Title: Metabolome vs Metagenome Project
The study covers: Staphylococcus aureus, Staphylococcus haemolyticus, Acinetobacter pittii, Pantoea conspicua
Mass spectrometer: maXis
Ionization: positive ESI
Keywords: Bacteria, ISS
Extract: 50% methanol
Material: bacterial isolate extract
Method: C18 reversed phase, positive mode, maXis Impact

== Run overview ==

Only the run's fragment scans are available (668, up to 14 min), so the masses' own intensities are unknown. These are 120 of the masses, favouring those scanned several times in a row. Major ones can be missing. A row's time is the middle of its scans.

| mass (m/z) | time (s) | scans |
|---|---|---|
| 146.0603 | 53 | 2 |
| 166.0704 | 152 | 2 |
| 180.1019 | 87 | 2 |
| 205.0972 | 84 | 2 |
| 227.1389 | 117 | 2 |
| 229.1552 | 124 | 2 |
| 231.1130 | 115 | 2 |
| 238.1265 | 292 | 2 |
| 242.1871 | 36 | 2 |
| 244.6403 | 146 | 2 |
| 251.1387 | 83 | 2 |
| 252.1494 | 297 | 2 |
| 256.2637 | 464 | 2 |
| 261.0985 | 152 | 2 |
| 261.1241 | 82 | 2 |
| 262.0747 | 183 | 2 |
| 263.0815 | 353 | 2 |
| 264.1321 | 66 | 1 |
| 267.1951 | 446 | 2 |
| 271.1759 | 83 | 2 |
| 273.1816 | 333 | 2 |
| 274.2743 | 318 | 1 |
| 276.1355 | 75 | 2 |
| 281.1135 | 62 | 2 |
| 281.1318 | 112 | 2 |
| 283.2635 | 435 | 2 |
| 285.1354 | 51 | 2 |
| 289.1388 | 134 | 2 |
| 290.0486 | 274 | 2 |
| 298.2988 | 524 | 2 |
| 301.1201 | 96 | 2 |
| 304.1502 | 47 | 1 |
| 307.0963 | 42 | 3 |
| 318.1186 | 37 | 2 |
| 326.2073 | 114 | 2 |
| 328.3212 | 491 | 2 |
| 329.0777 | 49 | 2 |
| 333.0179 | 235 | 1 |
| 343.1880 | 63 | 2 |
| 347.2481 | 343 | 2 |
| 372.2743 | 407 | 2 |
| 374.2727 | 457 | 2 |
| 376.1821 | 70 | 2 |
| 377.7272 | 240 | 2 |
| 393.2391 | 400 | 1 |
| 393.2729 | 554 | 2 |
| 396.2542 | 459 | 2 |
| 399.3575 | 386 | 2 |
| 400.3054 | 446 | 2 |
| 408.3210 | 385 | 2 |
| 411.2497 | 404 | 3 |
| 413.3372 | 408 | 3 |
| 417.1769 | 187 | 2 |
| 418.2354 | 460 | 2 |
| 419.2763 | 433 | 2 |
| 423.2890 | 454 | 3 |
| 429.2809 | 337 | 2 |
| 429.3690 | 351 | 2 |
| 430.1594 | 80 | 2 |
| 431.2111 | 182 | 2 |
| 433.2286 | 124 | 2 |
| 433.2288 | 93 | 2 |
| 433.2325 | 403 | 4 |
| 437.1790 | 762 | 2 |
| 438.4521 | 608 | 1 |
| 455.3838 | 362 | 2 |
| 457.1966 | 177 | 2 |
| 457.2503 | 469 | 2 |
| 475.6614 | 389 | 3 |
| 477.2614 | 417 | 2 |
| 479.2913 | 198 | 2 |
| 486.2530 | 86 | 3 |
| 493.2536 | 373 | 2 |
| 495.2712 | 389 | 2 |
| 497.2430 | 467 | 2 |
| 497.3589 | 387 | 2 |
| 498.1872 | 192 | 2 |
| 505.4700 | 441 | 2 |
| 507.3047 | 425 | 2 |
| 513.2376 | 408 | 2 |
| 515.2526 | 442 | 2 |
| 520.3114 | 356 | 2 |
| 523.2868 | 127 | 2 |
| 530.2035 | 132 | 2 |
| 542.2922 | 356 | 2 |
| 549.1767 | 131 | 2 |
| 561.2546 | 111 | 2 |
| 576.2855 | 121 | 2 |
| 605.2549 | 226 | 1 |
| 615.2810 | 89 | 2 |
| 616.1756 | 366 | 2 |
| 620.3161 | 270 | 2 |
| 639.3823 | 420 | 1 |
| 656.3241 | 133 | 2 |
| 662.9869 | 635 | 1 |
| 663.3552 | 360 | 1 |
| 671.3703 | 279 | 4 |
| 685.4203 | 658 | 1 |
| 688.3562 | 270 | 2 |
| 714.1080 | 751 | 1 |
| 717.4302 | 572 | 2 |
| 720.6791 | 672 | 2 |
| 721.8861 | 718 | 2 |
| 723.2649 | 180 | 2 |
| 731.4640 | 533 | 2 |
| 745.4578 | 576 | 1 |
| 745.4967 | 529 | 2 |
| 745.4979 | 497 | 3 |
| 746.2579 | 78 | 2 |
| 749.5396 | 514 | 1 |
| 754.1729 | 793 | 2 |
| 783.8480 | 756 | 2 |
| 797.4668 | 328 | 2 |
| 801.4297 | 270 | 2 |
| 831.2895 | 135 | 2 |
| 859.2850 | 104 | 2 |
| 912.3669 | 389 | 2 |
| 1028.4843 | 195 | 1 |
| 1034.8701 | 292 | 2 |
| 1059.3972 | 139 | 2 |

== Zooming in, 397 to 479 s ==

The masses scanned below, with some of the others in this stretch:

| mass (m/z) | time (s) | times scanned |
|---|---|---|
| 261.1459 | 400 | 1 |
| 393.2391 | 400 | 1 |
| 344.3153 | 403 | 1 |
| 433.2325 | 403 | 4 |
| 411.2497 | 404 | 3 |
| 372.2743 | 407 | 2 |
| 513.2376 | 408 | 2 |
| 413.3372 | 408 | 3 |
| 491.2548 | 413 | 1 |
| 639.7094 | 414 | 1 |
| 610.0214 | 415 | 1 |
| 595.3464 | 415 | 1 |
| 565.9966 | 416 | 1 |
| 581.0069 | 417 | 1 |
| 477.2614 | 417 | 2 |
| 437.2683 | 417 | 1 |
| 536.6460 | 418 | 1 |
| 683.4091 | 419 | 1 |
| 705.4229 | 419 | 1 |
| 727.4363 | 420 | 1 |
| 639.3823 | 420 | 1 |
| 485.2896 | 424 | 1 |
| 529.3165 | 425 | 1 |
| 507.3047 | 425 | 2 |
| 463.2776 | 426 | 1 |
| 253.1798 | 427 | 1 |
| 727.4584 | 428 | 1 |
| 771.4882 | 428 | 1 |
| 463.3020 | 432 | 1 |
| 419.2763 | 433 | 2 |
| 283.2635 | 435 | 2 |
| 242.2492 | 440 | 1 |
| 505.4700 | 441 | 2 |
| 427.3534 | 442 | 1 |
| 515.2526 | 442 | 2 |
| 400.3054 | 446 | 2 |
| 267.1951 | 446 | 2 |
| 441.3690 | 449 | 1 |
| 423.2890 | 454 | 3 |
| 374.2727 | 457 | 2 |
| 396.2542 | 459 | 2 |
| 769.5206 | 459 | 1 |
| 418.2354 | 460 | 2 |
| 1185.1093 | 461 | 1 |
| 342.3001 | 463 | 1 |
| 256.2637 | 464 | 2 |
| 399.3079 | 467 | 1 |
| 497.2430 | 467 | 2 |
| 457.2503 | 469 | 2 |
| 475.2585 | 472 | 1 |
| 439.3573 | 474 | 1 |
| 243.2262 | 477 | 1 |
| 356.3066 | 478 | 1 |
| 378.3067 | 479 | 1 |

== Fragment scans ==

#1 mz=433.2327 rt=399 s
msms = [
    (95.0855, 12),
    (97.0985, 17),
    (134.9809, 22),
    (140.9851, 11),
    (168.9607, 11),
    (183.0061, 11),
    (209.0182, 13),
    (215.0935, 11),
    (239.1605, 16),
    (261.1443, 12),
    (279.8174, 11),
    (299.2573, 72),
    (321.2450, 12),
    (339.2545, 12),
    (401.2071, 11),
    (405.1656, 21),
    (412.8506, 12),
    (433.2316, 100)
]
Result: A weak lead: LPA 16:0, C19H39O7P, [M+Na]+.

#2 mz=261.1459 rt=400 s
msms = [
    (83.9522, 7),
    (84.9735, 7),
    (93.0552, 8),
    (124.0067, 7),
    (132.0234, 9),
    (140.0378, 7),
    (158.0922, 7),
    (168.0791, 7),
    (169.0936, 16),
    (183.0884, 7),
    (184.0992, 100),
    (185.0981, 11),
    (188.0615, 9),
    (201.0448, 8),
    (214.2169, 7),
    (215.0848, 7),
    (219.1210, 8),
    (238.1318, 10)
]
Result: Ion formula probably C14H22NaO3+. Another ion of the same compound would help confirm this. Some main peaks are unassigned, so the spectrum may be mixed.

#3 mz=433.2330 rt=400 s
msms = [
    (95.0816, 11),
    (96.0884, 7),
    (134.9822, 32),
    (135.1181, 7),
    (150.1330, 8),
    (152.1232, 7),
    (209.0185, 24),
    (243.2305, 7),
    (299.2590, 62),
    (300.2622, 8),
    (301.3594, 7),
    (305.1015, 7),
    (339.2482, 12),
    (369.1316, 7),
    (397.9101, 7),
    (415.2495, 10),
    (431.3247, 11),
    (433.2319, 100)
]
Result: Ion formula probably C19H39NaO7P+. Another ion of the same compound would help confirm this.
Peak formulas, by exact mass: 433.2319: C19H39NaO7P+ (precursor) | 339.2482: C18H36NaO4+ (CH3O3P lost) | 299.2590: C18H35O3+ (CH4NaO4P lost) | 243.2305: C15H31O2+ (C4H8NaO5P lost) | 209.0185: C4H11NaO6P+ | 134.9822: CH5NaO4P+

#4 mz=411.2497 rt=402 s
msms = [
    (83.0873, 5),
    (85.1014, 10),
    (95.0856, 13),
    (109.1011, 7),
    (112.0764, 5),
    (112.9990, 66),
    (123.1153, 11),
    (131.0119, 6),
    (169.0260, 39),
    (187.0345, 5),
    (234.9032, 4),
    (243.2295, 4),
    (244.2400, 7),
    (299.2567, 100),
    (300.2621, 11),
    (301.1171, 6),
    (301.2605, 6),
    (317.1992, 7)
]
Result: Comes out with scan 1, and together they fit one molecule, C19H39O7P, as [M+Na]+ there and [M+H]+ here. A weak lead: LPA 16:0, C19H39O7P, [M+H]+.
Peak formulas, by exact mass: 299.2567: C18H35O3+ (CH5O4P lost) | 169.0260: C4H10O5P+ | 112.9990: CH6O4P+ | 109.1011: C8H13+ | 95.0856: C7H11+ | 85.1014: C6H13+

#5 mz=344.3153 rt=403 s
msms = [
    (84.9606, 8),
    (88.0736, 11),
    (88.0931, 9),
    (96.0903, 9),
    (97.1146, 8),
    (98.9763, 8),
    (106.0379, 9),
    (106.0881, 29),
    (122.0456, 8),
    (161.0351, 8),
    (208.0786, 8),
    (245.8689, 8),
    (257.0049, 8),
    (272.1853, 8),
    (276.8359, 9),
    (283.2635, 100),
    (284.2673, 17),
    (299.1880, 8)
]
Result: Ion formula C20H42NO3+; adduct and structure open.
Peak formulas, by exact mass: 283.2635: C18H35O2+ (C2H7NO lost)

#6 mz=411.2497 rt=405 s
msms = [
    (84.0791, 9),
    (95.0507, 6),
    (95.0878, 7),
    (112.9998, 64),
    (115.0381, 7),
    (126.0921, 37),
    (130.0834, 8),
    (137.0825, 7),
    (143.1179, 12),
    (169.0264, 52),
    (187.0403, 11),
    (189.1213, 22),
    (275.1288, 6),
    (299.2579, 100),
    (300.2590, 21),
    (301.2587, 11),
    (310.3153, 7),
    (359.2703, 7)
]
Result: Comes out with scan 1, and together they fit one molecule, C19H39O7P, as [M+Na]+ there and [M+H]+ here. That would make the ion C19H40O7P+.
Peak formulas, by exact mass: 299.2579: C18H35O3+ (CH5O4P lost) | 169.0264: C4H10O5P+ | 115.0381: C5H7O3+ | 112.9998: CH6O4P+

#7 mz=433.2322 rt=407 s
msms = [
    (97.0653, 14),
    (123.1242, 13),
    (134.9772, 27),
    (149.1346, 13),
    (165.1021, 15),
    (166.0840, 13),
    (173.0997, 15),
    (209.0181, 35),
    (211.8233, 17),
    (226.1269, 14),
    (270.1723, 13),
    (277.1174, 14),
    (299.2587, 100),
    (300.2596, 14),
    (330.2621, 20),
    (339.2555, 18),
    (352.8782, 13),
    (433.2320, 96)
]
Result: Ion formula probably C19H39NaO7P+. Another ion of the same compound would help confirm this.

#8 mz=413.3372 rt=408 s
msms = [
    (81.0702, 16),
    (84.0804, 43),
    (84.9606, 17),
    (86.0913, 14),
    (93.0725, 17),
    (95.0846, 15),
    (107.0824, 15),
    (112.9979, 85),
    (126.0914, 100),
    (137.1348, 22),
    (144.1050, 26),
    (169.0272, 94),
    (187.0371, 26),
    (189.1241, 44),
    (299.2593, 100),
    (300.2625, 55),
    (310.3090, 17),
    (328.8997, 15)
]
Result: Ion formula C23H45N2O4+; adduct and structure open. A better scan would help confirm this.

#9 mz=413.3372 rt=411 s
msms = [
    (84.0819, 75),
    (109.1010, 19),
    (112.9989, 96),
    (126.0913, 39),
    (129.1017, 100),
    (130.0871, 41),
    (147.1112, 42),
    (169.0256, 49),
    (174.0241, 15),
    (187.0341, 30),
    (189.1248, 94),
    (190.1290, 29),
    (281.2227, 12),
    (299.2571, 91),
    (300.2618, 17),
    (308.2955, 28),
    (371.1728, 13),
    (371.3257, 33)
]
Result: Ion formula C23H45N2O4+; adduct and structure open. A better scan would help confirm this.

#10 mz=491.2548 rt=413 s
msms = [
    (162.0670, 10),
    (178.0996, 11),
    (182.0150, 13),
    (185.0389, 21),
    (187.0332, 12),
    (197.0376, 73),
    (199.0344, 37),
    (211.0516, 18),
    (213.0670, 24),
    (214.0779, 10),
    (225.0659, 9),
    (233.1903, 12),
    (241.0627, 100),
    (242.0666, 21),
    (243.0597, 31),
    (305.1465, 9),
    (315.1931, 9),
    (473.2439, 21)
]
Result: Neutral losses: H2O to 473.2439. Formula candidates: C24H40N2NaO5S+, score 0.15. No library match.

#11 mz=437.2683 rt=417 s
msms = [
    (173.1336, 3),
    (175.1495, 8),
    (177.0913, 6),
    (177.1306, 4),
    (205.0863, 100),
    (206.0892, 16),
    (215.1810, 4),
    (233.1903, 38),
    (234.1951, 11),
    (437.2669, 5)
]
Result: Ion formula C28H37O4+; adduct and structure open.
Peak formulas, by exact mass: 437.2669: C28H37O4+ (precursor) | 233.1903: C16H25O+ | 205.0863: C12H13O3+ | 177.0913: C11H13O2+

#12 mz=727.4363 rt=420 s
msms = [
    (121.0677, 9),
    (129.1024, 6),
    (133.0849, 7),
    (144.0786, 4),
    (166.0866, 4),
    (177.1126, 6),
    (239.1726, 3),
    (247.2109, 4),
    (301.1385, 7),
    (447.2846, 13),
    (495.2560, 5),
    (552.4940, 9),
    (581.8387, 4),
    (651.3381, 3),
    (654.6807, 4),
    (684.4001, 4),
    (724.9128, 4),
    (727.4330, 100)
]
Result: By mass alone: 129.1024 C6H13N2O+. Formula: undetermined. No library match.

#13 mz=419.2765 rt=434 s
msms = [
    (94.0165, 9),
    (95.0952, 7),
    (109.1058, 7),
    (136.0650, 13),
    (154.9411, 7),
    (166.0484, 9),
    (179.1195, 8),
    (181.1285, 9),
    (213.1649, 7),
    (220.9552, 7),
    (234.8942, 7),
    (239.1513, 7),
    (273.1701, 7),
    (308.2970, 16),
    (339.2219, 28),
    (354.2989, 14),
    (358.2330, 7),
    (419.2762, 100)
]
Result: Formula: undetermined. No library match.

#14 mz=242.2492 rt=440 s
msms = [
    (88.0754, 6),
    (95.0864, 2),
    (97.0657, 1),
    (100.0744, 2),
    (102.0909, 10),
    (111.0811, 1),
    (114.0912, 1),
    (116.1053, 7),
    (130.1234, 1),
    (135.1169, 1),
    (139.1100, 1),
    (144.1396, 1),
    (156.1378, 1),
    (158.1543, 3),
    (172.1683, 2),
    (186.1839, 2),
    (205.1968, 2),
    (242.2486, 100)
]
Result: C15H32NO+; most likely C15H31NO as [M+H]+. No structure assigned.
Peak formulas, by exact mass: 242.2486: C15H32NO+ (precursor) | 186.1839: C11H24NO+ (C4H8 lost) | 158.1543: C9H20NO+ (C6H12 lost) | 156.1378: C9H18NO+ (C6H14 lost) | 130.1234: C7H16NO+ (C8H16 lost) | 114.0912: C6H12NO+ (C9H20 lost) | 111.0811: C7H11O+ | 102.0909: C5H12NO+ (C10H20 lost) | 97.0657: C6H9O+ | 95.0864: C7H11+ | 88.0754: C4H10NO+ (C11H22 lost)

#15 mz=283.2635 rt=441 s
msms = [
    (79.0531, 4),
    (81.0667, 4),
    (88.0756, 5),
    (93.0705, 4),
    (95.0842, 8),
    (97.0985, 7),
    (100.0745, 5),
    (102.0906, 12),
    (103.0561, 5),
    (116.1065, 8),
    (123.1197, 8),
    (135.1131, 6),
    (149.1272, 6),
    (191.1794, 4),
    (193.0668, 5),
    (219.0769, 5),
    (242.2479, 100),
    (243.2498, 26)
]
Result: Ion formula probably C18H35O2+. Some main peaks are unassigned, so the spectrum may be mixed.

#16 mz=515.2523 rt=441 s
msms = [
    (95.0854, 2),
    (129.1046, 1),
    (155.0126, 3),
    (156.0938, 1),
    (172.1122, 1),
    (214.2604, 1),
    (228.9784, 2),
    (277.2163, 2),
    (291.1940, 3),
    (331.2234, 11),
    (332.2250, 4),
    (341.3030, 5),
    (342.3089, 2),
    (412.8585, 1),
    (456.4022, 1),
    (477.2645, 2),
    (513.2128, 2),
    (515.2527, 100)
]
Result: By mass alone: 172.1122 C12H14N+, 95.0854 C7H11+. Formula: undetermined. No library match.

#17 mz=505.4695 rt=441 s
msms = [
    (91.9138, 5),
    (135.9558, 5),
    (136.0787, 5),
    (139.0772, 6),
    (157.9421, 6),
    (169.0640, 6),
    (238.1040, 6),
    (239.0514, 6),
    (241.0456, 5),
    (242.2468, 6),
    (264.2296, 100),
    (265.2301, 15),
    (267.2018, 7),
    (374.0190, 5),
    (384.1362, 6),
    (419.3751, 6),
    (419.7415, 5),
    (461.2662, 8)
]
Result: Elutes with scan 14, and the two masses fit one molecule, C15H31NO, as [M+H]+ there and [2M+Na]+ here. The ion is then C30H62N2NaO2+.
Peak formulas, by exact mass: 264.2296: C15H31NNaO+ | 242.2468: C15H32NO+

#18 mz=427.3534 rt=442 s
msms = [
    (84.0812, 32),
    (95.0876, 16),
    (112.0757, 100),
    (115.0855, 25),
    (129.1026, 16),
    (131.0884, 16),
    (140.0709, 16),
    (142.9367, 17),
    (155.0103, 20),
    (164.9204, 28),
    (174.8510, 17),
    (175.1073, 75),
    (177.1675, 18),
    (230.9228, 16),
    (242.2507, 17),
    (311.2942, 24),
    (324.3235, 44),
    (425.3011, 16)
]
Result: Ion formula probably C24H47N2O4+. A better scan would help confirm this.

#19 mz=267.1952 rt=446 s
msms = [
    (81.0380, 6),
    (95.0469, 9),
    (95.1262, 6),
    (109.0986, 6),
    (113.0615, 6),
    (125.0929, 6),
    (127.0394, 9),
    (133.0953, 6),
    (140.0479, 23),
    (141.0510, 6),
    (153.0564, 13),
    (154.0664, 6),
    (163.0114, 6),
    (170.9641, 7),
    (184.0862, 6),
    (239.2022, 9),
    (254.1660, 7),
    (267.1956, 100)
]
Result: Ion formula probably C16H27O3+. A better scan would help confirm this.

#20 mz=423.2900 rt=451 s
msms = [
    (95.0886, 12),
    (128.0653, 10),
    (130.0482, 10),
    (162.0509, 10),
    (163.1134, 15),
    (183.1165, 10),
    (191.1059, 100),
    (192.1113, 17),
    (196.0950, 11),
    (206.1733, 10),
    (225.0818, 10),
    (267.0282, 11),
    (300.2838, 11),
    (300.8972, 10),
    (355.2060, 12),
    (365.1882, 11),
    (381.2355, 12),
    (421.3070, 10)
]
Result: Ion formula probably C28H39O3+. Some main peaks are unassigned, so the spectrum may be mixed.

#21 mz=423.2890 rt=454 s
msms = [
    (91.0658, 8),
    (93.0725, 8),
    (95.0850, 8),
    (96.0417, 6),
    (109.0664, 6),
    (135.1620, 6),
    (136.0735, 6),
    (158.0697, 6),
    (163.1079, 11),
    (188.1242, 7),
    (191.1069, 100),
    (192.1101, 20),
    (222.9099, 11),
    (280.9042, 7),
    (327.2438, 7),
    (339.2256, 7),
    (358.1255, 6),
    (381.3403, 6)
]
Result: Ion formula probably C28H39O3+.
Peak formulas, by exact mass: 191.1069: C12H15O2+ | 95.0850: C7H11+

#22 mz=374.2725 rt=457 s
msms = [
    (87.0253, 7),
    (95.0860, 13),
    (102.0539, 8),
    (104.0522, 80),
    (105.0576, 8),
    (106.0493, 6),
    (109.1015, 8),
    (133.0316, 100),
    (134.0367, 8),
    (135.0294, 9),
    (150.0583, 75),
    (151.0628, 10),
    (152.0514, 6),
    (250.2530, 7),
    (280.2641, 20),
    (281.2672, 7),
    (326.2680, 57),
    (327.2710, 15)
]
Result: C20H40NO3S+; most likely C20H39NO3S as [M+H]+. No structure assigned.
Peak formulas, by exact mass: 326.2680: C19H36NO3+ (CH4S lost) | 280.2641: C18H34NO+ (C2H6O2S lost) | 250.2530: C17H32N+ (C3H8O3S lost) | 150.0583: C5H12NO2S+ | 133.0316: C5H9O2S+ | 109.1015: C8H13+ | 106.0493: C3H8NO3+ | 104.0522: C4H10NS+ | 102.0539: C4H8NO2+ | 95.0860: C7H11+ | 87.0253: C4H7S+

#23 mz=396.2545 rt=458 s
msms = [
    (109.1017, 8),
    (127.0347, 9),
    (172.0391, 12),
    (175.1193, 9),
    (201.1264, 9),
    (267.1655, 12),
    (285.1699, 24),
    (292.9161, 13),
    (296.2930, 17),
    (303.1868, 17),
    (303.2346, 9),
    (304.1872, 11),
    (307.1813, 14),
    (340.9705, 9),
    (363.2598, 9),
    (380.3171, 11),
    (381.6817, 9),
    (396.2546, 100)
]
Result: Elutes with scan 22, and the two masses fit one molecule, C20H39NO3S, as [M+H]+ there and [M+Na]+ here. Going by this scan only: Ion formula probably C25H34NO3+. A better scan would help confirm this.

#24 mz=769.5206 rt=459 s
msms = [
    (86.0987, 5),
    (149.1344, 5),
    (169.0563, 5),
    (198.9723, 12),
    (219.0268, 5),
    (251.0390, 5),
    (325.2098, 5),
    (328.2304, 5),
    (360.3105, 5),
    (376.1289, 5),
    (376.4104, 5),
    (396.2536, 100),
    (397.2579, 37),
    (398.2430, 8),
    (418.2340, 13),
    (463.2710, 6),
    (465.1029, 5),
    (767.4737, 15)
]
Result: Comes out with scan 22, and the two masses fit one molecule, C20H39NO3S, as [M+H]+ there and [2M+Na]+ here. That would make the ion C40H78N2NaO6S2+.
Peak formulas, by exact mass: 360.3105: C20H42NO4+ | 328.2304: C18H34NO2S+ | 198.9723: C4H7O5S2+

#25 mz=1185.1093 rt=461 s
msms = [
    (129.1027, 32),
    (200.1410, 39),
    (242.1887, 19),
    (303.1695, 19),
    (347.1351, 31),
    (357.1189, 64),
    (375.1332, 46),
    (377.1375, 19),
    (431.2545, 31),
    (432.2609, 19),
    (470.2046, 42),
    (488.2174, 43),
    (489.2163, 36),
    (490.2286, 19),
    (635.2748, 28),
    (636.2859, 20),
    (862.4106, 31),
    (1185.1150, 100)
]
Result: By mass alone: 129.1027 C6H13N2O+. Formula: undetermined. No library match.

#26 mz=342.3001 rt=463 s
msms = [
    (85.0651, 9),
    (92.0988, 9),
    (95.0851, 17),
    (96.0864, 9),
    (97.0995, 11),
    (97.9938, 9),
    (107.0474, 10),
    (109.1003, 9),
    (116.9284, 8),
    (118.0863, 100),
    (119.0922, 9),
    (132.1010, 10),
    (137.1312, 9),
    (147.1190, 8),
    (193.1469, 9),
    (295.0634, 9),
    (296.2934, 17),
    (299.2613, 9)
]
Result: Ion formula C20H40NO3+; adduct and structure open. Likely class: Carboxylic acids and derivatives.
Peak formulas, by exact mass: 296.2934: C19H38NO+ (CH2O2 lost) | 132.1010: C6H14NO2+ | 118.0863: C5H12NO2+ | 109.1003: C8H13+ | 95.0851: C7H11+ | 85.0651: C5H9O+

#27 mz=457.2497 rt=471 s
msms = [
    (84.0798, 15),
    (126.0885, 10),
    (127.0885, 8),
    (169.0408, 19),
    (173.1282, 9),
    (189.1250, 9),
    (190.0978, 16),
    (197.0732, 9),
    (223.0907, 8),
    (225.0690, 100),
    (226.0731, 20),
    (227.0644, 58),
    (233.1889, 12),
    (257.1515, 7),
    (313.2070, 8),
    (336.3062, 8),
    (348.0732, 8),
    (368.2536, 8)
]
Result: By mass alone: 84.0798 C5H10N+. Formula: undetermined. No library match.

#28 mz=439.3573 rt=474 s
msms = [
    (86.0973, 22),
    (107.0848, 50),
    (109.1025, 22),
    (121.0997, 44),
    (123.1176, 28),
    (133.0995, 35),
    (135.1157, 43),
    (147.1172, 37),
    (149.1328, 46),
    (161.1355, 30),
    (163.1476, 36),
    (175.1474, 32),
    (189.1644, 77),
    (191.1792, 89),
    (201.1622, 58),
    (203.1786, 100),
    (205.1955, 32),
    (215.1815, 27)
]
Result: Level 4: C30H47O2+.
Peak formulas, by exact mass: 205.1955: C15H25+ | 203.1786: C15H23+ | 191.1792: C14H23+ | 189.1644: C14H21+ | 175.1474: C13H19+ | 163.1476: C12H19+ | 149.1328: C11H17+ | 147.1172: C11H15+ | 135.1157: C10H15+ | 123.1176: C9H15+ | 107.0848: C8H11+

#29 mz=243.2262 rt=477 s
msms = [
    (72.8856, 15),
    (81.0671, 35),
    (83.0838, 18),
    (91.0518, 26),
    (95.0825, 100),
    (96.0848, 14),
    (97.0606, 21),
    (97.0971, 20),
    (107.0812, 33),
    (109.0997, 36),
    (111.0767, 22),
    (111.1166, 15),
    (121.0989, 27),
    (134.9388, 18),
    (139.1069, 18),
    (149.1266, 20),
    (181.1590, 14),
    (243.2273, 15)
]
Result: Formula: undetermined. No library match.

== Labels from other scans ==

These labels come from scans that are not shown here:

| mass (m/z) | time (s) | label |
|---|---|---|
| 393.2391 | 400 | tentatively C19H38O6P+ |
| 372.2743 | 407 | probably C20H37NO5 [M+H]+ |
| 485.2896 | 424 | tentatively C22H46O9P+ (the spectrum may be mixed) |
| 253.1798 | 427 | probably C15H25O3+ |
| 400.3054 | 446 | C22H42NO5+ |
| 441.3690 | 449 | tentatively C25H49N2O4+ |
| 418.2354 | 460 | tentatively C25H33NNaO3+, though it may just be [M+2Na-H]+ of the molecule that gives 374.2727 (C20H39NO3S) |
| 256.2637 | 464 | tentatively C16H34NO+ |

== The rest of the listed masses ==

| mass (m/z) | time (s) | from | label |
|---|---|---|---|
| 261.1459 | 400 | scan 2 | tentatively C14H22NaO3+ (the spectrum may be mixed) |
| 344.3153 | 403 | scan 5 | C20H42NO3+ |
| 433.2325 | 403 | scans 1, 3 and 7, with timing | probably [M+Na]+ of the molecule that gives 411.2497 (tentatively LPA 16:0) |
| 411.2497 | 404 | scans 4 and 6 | tentatively LPA 16:0, C19H39O7P [M+H]+ |
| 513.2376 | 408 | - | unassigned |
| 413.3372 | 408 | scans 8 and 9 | probably C23H45N2O4+ |
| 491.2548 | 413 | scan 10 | unassigned |
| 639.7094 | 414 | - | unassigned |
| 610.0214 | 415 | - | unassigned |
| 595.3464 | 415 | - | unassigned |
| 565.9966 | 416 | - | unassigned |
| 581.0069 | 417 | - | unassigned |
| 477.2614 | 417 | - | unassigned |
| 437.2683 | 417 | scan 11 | C28H37O4+ |
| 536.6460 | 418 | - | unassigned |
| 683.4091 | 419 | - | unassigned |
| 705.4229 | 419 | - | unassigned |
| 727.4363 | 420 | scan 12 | unassigned |
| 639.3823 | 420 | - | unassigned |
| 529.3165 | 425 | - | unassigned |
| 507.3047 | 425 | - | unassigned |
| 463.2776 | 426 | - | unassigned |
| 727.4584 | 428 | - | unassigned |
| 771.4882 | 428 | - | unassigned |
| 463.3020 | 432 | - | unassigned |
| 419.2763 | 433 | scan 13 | unassigned |
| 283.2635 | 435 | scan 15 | tentatively C18H35O2+ (the spectrum may be mixed) |
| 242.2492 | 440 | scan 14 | probably C15H31NO [M+H]+ |
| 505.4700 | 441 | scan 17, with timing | probably [2M+Na]+ of the molecule that gives 242.2492 (C15H31NO) |
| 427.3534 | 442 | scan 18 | tentatively C24H47N2O4+ |
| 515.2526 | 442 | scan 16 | unassigned |
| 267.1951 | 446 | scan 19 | tentatively C16H27O3+ |
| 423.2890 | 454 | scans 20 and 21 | tentatively C28H39O3+ (the spectrum may be mixed) |
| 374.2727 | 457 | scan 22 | probably C20H39NO3S [M+H]+ |
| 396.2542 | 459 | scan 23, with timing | tentatively C25H34NO3+, though it may just be [M+Na]+ of the molecule that gives 374.2727 (C20H39NO3S) |
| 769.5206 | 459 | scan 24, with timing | probably [2M+Na]+ of the molecule that gives 374.2727 (C20H39NO3S) |
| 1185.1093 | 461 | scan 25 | unassigned |
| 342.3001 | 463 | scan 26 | C20H40NO3+ |
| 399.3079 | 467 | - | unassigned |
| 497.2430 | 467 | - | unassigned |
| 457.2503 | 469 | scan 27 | unassigned |
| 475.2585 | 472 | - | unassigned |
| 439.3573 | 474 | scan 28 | C30H47O2+ |
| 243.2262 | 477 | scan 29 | unassigned |
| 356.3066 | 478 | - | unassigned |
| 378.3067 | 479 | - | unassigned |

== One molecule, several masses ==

- At 404 s, 2 masses probably come from one molecule, tentatively LPA 16:0 (C19H39O7P): 411.2497 [M+H]+ and 433.2325 [M+Na]+.
- At 440 s, 2 masses probably come from one molecule, C15H31NO: 242.2492 [M+H]+ and 505.4700 [2M+Na]+.
- At 457 s, 2 masses probably come from one molecule, C20H39NO3S: 374.2727 [M+H]+ and 769.5206 [2M+Na]+.